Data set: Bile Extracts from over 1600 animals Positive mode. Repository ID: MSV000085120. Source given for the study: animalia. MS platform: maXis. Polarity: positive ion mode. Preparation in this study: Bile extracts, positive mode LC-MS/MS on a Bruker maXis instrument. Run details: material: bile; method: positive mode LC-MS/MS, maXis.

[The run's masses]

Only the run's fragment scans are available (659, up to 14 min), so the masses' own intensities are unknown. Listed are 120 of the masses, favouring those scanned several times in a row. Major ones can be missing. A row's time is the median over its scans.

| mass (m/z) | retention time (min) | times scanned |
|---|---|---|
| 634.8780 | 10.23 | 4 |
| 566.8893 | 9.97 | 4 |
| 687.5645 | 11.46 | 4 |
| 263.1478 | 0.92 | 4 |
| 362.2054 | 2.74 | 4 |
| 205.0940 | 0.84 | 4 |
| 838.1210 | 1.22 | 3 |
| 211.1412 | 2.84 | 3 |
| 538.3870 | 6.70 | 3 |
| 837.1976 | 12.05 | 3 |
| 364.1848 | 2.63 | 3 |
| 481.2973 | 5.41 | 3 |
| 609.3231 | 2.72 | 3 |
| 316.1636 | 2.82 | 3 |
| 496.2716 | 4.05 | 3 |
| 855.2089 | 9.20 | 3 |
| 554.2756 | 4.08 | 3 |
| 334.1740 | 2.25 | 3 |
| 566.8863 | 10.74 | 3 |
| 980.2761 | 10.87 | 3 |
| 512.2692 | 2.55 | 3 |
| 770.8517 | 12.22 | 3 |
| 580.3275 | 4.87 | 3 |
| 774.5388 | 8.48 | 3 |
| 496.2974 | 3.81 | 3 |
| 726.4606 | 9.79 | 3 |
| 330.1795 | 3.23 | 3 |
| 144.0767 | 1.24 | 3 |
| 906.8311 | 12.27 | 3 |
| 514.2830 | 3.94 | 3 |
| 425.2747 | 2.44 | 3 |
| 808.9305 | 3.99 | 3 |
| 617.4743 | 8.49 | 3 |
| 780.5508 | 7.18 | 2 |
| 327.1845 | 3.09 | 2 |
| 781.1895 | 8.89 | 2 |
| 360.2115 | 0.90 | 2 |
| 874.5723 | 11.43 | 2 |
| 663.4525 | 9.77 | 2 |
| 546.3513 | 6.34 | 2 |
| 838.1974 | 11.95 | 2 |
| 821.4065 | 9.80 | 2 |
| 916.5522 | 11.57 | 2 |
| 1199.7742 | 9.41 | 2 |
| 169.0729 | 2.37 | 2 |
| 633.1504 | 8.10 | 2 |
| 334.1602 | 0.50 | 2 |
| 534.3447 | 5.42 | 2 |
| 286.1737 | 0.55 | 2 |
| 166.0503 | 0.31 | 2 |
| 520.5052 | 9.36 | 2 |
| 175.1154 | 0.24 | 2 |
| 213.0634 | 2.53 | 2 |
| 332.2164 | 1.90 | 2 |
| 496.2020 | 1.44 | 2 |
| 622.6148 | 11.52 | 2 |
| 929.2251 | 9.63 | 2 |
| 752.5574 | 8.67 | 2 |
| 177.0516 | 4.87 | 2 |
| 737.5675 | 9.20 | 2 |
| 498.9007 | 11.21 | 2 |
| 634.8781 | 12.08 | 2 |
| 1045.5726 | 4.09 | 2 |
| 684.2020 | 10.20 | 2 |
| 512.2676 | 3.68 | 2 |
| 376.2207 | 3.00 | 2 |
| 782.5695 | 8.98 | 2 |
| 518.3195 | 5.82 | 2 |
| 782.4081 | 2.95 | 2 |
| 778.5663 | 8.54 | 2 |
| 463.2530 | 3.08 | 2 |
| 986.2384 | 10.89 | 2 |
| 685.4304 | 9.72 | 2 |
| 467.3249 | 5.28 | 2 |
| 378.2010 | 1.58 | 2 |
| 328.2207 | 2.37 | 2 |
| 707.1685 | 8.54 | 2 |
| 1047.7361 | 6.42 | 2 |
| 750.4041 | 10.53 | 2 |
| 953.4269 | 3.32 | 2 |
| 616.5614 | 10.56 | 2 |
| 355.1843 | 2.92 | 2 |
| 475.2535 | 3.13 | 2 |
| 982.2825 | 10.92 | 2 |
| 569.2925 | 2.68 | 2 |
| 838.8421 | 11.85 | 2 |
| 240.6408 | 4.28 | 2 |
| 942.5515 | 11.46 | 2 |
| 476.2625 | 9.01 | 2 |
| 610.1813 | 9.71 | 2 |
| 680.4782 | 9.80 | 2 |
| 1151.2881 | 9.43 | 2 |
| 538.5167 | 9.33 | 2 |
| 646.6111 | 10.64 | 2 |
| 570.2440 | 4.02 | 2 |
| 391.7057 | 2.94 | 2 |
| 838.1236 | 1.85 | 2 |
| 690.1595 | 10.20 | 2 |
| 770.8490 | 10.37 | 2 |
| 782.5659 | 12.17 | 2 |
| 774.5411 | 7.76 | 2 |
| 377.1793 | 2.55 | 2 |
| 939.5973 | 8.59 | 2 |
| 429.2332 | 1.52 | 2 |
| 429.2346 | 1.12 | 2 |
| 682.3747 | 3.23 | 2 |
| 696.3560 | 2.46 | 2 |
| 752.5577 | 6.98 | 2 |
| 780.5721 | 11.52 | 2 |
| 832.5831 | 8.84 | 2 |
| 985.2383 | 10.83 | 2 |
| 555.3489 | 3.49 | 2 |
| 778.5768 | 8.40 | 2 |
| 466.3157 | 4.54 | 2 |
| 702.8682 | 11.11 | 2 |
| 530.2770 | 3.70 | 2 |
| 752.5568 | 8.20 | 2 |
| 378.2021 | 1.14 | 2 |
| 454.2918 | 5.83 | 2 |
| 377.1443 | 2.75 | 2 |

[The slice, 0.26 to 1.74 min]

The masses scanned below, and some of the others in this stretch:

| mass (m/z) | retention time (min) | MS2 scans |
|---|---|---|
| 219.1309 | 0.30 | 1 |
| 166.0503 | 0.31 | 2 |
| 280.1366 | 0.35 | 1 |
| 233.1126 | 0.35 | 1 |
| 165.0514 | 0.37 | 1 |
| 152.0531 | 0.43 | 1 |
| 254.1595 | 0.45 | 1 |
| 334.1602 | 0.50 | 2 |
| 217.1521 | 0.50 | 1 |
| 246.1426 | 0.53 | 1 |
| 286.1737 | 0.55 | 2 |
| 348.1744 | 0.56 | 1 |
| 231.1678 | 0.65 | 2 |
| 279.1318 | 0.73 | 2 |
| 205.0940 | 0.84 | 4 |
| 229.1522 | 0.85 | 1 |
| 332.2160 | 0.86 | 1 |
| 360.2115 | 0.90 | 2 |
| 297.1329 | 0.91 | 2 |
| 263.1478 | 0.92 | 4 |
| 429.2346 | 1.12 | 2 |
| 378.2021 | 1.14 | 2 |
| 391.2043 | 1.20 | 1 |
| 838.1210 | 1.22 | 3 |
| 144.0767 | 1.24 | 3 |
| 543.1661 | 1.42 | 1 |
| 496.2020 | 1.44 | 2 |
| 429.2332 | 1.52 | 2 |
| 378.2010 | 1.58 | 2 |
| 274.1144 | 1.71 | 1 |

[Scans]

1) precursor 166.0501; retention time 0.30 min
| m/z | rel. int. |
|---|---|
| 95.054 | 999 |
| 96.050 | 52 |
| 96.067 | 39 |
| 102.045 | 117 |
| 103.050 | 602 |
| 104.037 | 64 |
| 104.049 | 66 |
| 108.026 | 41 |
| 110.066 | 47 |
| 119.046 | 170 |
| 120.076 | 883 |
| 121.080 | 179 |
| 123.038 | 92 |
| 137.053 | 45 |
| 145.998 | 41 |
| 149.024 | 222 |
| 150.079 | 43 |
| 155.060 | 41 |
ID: Ion formula probably C8H8NO3+. A better scan would help confirm this. Some main peaks are unassigned, so the spectrum may be mixed.

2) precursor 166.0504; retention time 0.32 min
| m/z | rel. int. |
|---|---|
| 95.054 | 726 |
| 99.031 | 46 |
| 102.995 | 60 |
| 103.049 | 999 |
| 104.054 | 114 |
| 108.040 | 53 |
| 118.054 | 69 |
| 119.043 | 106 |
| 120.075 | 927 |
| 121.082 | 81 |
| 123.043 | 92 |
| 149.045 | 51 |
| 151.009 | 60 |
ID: Ion formula probably C8H8NO3+. A better scan would help confirm this. Some main peaks are unassigned, so the spectrum may be mixed.

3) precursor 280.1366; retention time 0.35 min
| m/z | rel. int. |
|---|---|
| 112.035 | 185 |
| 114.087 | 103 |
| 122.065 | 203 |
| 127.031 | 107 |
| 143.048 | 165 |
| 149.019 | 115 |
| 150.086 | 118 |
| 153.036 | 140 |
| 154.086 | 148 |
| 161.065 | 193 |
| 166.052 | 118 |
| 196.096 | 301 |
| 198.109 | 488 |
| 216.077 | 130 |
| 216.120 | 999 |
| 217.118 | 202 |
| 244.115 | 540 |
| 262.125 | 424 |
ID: Ion formula probably C11H22NO7+. A better scan would help confirm this.

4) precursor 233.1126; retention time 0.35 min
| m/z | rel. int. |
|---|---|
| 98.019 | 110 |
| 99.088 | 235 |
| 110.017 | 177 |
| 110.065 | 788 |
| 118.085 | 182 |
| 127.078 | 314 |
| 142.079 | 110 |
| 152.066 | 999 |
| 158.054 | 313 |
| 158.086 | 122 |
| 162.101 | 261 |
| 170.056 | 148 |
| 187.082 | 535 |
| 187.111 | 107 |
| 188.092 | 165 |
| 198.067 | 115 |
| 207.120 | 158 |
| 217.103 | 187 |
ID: Mass differences fit CH3NO to 188.092. By mass alone: 118.085 C5H12NO2+.

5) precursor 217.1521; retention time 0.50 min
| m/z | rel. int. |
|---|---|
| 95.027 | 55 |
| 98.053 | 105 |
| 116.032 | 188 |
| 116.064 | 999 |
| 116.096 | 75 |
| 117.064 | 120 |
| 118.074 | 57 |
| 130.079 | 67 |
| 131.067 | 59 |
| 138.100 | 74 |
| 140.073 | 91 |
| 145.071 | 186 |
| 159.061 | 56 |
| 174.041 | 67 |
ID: By mass alone: 117.064 C4H9N2O2+, 116.032 C4H6NO3+.

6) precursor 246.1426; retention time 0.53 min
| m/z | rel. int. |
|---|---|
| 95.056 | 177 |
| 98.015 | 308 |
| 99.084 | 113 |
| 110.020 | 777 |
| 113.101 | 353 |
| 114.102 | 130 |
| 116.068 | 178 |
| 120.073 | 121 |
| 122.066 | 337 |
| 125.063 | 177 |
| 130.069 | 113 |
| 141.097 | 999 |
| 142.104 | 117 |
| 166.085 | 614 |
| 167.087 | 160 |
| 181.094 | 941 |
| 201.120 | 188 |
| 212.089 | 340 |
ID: Mass differences fit CH3NO to 201.120.

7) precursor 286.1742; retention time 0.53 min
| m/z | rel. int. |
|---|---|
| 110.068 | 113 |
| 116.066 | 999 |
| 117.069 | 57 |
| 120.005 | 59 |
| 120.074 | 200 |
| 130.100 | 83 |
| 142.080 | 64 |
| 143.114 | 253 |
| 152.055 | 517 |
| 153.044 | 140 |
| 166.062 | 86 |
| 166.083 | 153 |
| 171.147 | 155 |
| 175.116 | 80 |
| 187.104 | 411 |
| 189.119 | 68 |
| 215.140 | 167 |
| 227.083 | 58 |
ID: Ion formula probably C13H24N3O4+. Some main peaks are unassigned, so the spectrum may be mixed.

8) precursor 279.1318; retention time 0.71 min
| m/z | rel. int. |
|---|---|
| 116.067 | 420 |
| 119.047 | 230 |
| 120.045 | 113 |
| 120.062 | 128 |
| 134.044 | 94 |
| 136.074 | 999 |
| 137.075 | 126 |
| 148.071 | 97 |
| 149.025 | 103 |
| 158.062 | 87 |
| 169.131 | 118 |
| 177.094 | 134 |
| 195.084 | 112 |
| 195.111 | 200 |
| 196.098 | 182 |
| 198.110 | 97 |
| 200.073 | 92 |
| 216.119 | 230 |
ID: Ion C14H19N2O4+, likely [M+H]+ of C14H18N2O4; structure open. A better scan would help confirm this. Confidence 0.87.
Candidates for C14H18N2O4 [M+H]+, with the chance of each:
  0.13 tyrosyl-proline, NC(Cc1ccc(O)cc1)C(=O)N1CCCC1C(=O)O
  0.87 other
Annotated peaks:
  196.098: C10H14NO3+ (loss of C4H5NO)
  195.111: C10H15N2O2+ (loss of C4H4O2)
  136.074: C8H10NO+
  134.044: C4H8NO4+
  120.045: C7H6NO+
  119.047: C3H7N2O3+

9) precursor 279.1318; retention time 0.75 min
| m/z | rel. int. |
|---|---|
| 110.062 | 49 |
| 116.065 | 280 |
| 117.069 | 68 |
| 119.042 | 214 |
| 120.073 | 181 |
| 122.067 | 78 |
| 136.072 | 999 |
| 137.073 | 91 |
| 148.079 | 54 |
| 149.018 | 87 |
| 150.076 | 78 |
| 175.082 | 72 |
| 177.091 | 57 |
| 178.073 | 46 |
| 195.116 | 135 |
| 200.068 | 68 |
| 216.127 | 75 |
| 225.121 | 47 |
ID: Ion C14H19N2O4+, likely [M+H]+ of C14H18N2O4; structure open. Confidence 0.89. Class: Carboxylic acids and derivatives. A better scan would help confirm this.
Candidates for C14H18N2O4 [M+H]+, with the chance of each:
  0.13 tyrosyl-proline, NC(Cc1ccc(O)cc1)C(=O)N1CCCC1C(=O)O
  0.87 other
Annotated peaks:
  225.121: C11H17N2O3+ (loss of C3H2O)
  177.091: C11H13O2+
  150.076: C5H12NO4+

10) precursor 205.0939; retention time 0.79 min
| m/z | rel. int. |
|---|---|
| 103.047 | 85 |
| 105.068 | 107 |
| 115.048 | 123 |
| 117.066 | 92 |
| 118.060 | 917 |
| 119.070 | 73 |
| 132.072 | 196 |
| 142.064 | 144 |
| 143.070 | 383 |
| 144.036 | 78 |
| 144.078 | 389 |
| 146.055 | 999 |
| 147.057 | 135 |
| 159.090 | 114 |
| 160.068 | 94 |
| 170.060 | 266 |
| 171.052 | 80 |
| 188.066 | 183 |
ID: Composition C11H13N2O2+; not identified further. A better scan would help confirm this. Some main peaks are unassigned, so the spectrum may be mixed.

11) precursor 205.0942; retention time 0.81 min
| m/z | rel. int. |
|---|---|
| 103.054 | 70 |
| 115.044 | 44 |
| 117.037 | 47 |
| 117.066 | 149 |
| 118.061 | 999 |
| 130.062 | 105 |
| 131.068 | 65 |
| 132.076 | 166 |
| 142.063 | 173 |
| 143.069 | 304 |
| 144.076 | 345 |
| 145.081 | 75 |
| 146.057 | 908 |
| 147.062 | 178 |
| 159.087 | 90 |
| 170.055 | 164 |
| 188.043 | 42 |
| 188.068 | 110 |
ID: Mass differences fit NH3 to 188.068, C2H5NO2 to 130.062.

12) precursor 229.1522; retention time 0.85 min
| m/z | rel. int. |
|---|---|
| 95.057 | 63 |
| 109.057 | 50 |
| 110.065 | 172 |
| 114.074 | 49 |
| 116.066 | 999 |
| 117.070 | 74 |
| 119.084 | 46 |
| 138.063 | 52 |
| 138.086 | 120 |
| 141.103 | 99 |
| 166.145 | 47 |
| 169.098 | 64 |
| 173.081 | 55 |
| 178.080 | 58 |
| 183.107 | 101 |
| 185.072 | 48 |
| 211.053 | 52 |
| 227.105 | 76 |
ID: Ion formula probably C11H21N2O3+. A better scan would help confirm this. Some main peaks are unassigned, so the spectrum may be mixed.

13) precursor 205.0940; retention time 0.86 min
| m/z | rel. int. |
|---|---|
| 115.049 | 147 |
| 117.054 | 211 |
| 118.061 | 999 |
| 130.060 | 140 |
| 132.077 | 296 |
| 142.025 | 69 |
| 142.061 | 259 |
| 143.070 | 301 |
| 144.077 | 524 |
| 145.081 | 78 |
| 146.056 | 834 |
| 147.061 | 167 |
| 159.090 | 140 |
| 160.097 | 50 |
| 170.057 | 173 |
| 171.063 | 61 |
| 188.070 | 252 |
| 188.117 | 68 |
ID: Ion formula probably C11H13N2O2+. A better scan would help confirm this. Some main peaks are unassigned, so the spectrum may be mixed.

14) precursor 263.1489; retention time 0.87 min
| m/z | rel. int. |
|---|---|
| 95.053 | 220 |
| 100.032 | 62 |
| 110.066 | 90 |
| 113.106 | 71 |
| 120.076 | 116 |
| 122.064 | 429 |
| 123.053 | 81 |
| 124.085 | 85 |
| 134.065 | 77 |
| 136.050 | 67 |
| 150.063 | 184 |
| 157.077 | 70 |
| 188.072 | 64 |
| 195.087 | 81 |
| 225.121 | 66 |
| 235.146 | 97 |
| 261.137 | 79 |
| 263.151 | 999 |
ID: Mass differences fit C5H8 to 195.087. By mass alone: 113.106 C6H13N2+.

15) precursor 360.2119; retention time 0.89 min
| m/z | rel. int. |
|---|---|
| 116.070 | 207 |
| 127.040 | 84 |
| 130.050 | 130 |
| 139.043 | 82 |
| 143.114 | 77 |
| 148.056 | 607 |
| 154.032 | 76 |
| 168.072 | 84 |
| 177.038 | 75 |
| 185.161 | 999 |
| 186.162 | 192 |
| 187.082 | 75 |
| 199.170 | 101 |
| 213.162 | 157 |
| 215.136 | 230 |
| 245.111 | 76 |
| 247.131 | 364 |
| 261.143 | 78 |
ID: Ion C16H30N3O6+, likely [M+H]+ of C16H29N3O6; structure open. Some main peaks are unassigned, so the spectrum may be mixed.

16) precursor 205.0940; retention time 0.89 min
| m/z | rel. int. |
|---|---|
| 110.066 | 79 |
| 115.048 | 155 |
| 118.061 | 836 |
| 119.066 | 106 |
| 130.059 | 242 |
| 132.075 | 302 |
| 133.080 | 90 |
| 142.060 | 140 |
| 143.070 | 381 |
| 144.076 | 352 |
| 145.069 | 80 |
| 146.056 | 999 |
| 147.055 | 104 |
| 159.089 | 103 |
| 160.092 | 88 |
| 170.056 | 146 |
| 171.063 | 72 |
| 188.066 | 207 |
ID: Ion formula probably C11H13N2O2+. A better scan would help confirm this. Some main peaks are unassigned, so the spectrum may be mixed.

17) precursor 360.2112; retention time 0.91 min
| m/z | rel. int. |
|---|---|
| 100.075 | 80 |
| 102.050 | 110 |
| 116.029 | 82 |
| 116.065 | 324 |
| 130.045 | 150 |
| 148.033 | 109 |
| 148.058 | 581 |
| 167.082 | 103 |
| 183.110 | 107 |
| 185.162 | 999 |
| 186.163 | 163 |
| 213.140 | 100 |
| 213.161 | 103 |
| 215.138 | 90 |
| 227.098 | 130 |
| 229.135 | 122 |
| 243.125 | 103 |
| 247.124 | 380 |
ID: Ion formula probably C16H30N3O6+. Some main peaks are unassigned, so the spectrum may be mixed.

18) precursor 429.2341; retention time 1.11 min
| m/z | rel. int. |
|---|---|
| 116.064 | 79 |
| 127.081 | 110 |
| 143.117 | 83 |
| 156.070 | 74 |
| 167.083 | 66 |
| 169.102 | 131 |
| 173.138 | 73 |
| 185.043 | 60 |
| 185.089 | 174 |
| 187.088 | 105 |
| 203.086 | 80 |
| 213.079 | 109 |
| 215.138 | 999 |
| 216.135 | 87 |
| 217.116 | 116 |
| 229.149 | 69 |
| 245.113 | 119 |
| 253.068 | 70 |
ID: Ion C19H33N4O7+, likely [M+H]+ of C19H32N4O7; structure open. A better scan would help confirm this. Confidence 0.73.
Candidates for C19H32N4O7 [M+H]+, with the chance of each:
  0.10 CC(C)C(N)C(=O)NC(CC(=O)O)C(=O)N1CCCC1C(=O)NC(C(=O)O)C(C)C (in silico)
  0.90 other
Annotated peaks:
  253.068: C12H13O6+
  245.113: C10H17N2O5+
  217.116: C9H17N2O4+
  216.135: C9H18N3O3+
  215.138: C10H19N2O3+
  203.086: C16H11+
  187.088: C11H11N2O+
  173.138: C7H17N4O+
  169.102: C13H13+
  167.083: C8H11N2O2+
  143.117: C7H15N2O+

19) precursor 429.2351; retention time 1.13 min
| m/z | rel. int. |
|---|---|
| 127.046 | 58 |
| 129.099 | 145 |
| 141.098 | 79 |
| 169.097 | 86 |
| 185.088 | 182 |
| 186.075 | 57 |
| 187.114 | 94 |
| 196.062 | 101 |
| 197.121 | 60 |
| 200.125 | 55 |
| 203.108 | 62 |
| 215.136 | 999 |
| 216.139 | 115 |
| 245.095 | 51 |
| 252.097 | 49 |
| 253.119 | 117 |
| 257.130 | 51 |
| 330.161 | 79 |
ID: Ion C19H33N4O7+, likely [M+H]+ of C19H32N4O7; structure open. A better scan would help confirm this. Confidence 0.77.
Candidates for C19H32N4O7 [M+H]+, with the chance of each:
  0.10 CC(C)C(N)C(=O)NC(CC(=O)O)C(=O)N1CCCC1C(=O)NC(C(=O)O)C(C)C (in silico)
  0.90 other
Annotated peaks:
  252.097: C11H14N3O4+
  215.136: C10H19N2O3+
  203.108: C13H15O2+
  186.075: C8H12NO4+
  169.097: C8H13N2O2+

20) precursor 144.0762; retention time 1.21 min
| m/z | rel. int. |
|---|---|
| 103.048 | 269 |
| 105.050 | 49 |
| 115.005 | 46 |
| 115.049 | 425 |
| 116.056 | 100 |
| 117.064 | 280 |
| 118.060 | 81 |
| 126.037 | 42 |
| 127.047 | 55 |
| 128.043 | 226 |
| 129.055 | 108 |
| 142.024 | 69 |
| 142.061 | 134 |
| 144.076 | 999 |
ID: Ranked ion formulas (unconfirmed): C5H10N3O2+ 0.91. The first would be C5H9N3O2 as [M+H]+. If C5H10N3O2+: assigned ions: 118.060 C3H8N3O2+, 117.064 C4H9N2O2+, 115.049 C4H7N2O2+, 103.048 C3H7N2O2+.

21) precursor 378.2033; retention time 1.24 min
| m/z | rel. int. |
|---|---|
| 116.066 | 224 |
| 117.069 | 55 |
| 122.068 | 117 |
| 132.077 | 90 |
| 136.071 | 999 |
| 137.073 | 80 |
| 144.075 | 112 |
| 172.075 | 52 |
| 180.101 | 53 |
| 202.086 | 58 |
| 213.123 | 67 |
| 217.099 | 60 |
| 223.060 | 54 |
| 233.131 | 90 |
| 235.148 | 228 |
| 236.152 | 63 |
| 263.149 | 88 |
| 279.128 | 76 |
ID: Ion formula probably C19H28N3O5+. Confidence 0.59.
Annotated peaks:
  235.148: C18H19+
  223.060: C11H11O5+
  213.123: C10H17N2O3+
  202.086: C12H12NO2+
  180.101: C10H14NO2+
  172.075: C11H10NO+
  144.075: C5H10N3O2+
  136.071: C3H10N3O3+
  132.077: C4H10N3O2+

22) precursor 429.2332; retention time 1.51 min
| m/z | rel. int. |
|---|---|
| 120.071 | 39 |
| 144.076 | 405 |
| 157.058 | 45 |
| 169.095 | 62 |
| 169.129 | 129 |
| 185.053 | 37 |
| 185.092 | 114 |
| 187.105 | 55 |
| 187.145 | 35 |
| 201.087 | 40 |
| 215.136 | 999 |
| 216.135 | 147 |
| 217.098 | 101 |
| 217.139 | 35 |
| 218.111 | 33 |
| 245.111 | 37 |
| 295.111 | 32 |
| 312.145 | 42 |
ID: Ion C19H33N4O7+, likely [M+H]+ of C19H32N4O7; structure open. Confidence 0.93. Class: Polypeptides. A better scan would help confirm this.
Candidates for C19H32N4O7 [M+H]+, with the chance of each:
  0.15 CC(C)C(N)C(=O)NC(CC(=O)O)C(=O)N1CCCC1C(=O)NC(C(=O)O)C(C)C (in silico)
  0.85 other
Annotated peaks:
  312.145: C15H22NO6+
  217.098: C12H13N2O2+
  215.136: C10H19N2O3+
  187.105: C8H15N2O3+
  185.092: C8H13N2O3+
  144.076: C5H10N3O2+

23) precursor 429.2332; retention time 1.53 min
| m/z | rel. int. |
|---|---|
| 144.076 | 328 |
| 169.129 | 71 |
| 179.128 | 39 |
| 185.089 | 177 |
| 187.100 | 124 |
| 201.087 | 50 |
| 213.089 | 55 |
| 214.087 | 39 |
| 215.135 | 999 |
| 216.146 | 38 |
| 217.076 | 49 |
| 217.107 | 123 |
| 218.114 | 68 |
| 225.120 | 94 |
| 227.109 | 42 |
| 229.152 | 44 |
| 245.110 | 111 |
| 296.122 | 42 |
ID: Composition C19H33N4O7+; not identified further. A better scan would help confirm this. Some main peaks are unassigned, so the spectrum may be mixed.

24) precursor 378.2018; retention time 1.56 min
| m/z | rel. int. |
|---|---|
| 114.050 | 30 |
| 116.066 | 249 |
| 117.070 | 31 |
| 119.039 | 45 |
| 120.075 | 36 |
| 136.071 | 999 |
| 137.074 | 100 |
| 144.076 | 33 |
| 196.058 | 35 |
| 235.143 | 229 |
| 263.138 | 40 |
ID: Likely Tyr-Val-Pro, CC(C)C(NC(=O)C(N)Cc1ccc(O)cc1)C(=O)N1CCCC1C(=O)O or a close isomer (C19H27N3O5, [M+H]+). Confidence 0.76. Class: Carboxylic acids and derivatives.
Annotated peaks:
  235.143: C13H19N2O2+
  136.071: C3H10N3O3+

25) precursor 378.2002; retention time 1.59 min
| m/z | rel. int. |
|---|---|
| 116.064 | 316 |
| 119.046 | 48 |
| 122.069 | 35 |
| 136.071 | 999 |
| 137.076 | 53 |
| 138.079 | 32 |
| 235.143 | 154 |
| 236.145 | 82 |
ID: Likely Tyr-Val-Pro, CC(C)C(NC(=O)C(N)Cc1ccc(O)cc1)C(=O)N1CCCC1C(=O)O or a close isomer (C19H27N3O5, [M+H]+). Confidence 0.74. Class: Carboxylic acids and derivatives. A better scan would help confirm this.
Annotated peaks:
  236.145: C17H18N+
  235.143: C13H19N2O2+
  136.071: C3H10N3O3+
  119.046: C3H7N2O3+

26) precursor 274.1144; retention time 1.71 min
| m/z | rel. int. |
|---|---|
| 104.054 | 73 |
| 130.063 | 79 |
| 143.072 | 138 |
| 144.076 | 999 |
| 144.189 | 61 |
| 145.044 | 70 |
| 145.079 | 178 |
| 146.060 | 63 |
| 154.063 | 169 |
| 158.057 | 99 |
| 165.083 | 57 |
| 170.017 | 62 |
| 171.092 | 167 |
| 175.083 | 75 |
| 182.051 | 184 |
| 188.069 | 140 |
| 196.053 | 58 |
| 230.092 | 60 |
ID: Ion formula probably C14H16N3O3+. A better scan would help confirm this. Confidence 0.70.
Annotated peaks:
  230.092: C12H12N3O2+ (loss of C2H4O)
  188.069: C11H10NO2+ (loss of C3H6N2O)
  171.092: C11H11N2+
  158.057: C5H8N3O3+
  146.060: C9H8NO+
  144.076: C5H10N3O2+

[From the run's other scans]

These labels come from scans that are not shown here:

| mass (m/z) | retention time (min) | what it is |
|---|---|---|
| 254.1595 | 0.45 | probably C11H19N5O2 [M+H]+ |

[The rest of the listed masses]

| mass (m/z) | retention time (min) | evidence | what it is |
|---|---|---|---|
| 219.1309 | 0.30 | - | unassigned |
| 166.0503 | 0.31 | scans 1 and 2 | tentatively C8H8NO3+ (the spectrum may be mixed) |
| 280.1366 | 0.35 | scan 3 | tentatively C11H22NO7+ |
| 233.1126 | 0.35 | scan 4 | unassigned |
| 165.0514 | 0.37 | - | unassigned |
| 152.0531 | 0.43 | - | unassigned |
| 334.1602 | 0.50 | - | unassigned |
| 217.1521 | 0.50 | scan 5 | unassigned |
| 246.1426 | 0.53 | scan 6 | unassigned |
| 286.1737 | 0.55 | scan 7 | tentatively C13H24N3O4+ (the spectrum may be mixed) |
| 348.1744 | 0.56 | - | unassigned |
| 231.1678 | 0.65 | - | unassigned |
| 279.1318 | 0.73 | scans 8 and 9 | probably C14H18N2O4 [M+H]+ |
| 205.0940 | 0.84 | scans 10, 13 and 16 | probably C11H13N2O2+ (the spectrum may be mixed) |
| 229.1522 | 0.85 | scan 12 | tentatively C11H21N2O3+ (the spectrum may be mixed) |
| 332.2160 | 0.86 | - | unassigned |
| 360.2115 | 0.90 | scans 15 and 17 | probably C16H29N3O6 [M+H]+ (the spectrum may be mixed) |
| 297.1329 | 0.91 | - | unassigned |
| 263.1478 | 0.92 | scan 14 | unassigned |
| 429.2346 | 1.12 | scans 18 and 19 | probably C19H32N4O7 [M+H]+ |
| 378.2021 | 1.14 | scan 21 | tentatively C19H28N3O5+ |
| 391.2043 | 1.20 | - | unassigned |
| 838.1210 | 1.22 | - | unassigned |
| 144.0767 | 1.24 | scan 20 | unassigned |
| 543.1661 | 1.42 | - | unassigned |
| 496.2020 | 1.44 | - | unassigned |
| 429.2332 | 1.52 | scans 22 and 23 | probably C19H32N4O7 [M+H]+ |
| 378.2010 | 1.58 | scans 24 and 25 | likely Tyr-Val-Pro or an isomer, C19H27N3O5 [M+H]+ |
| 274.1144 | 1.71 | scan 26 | tentatively C14H16N3O3+ |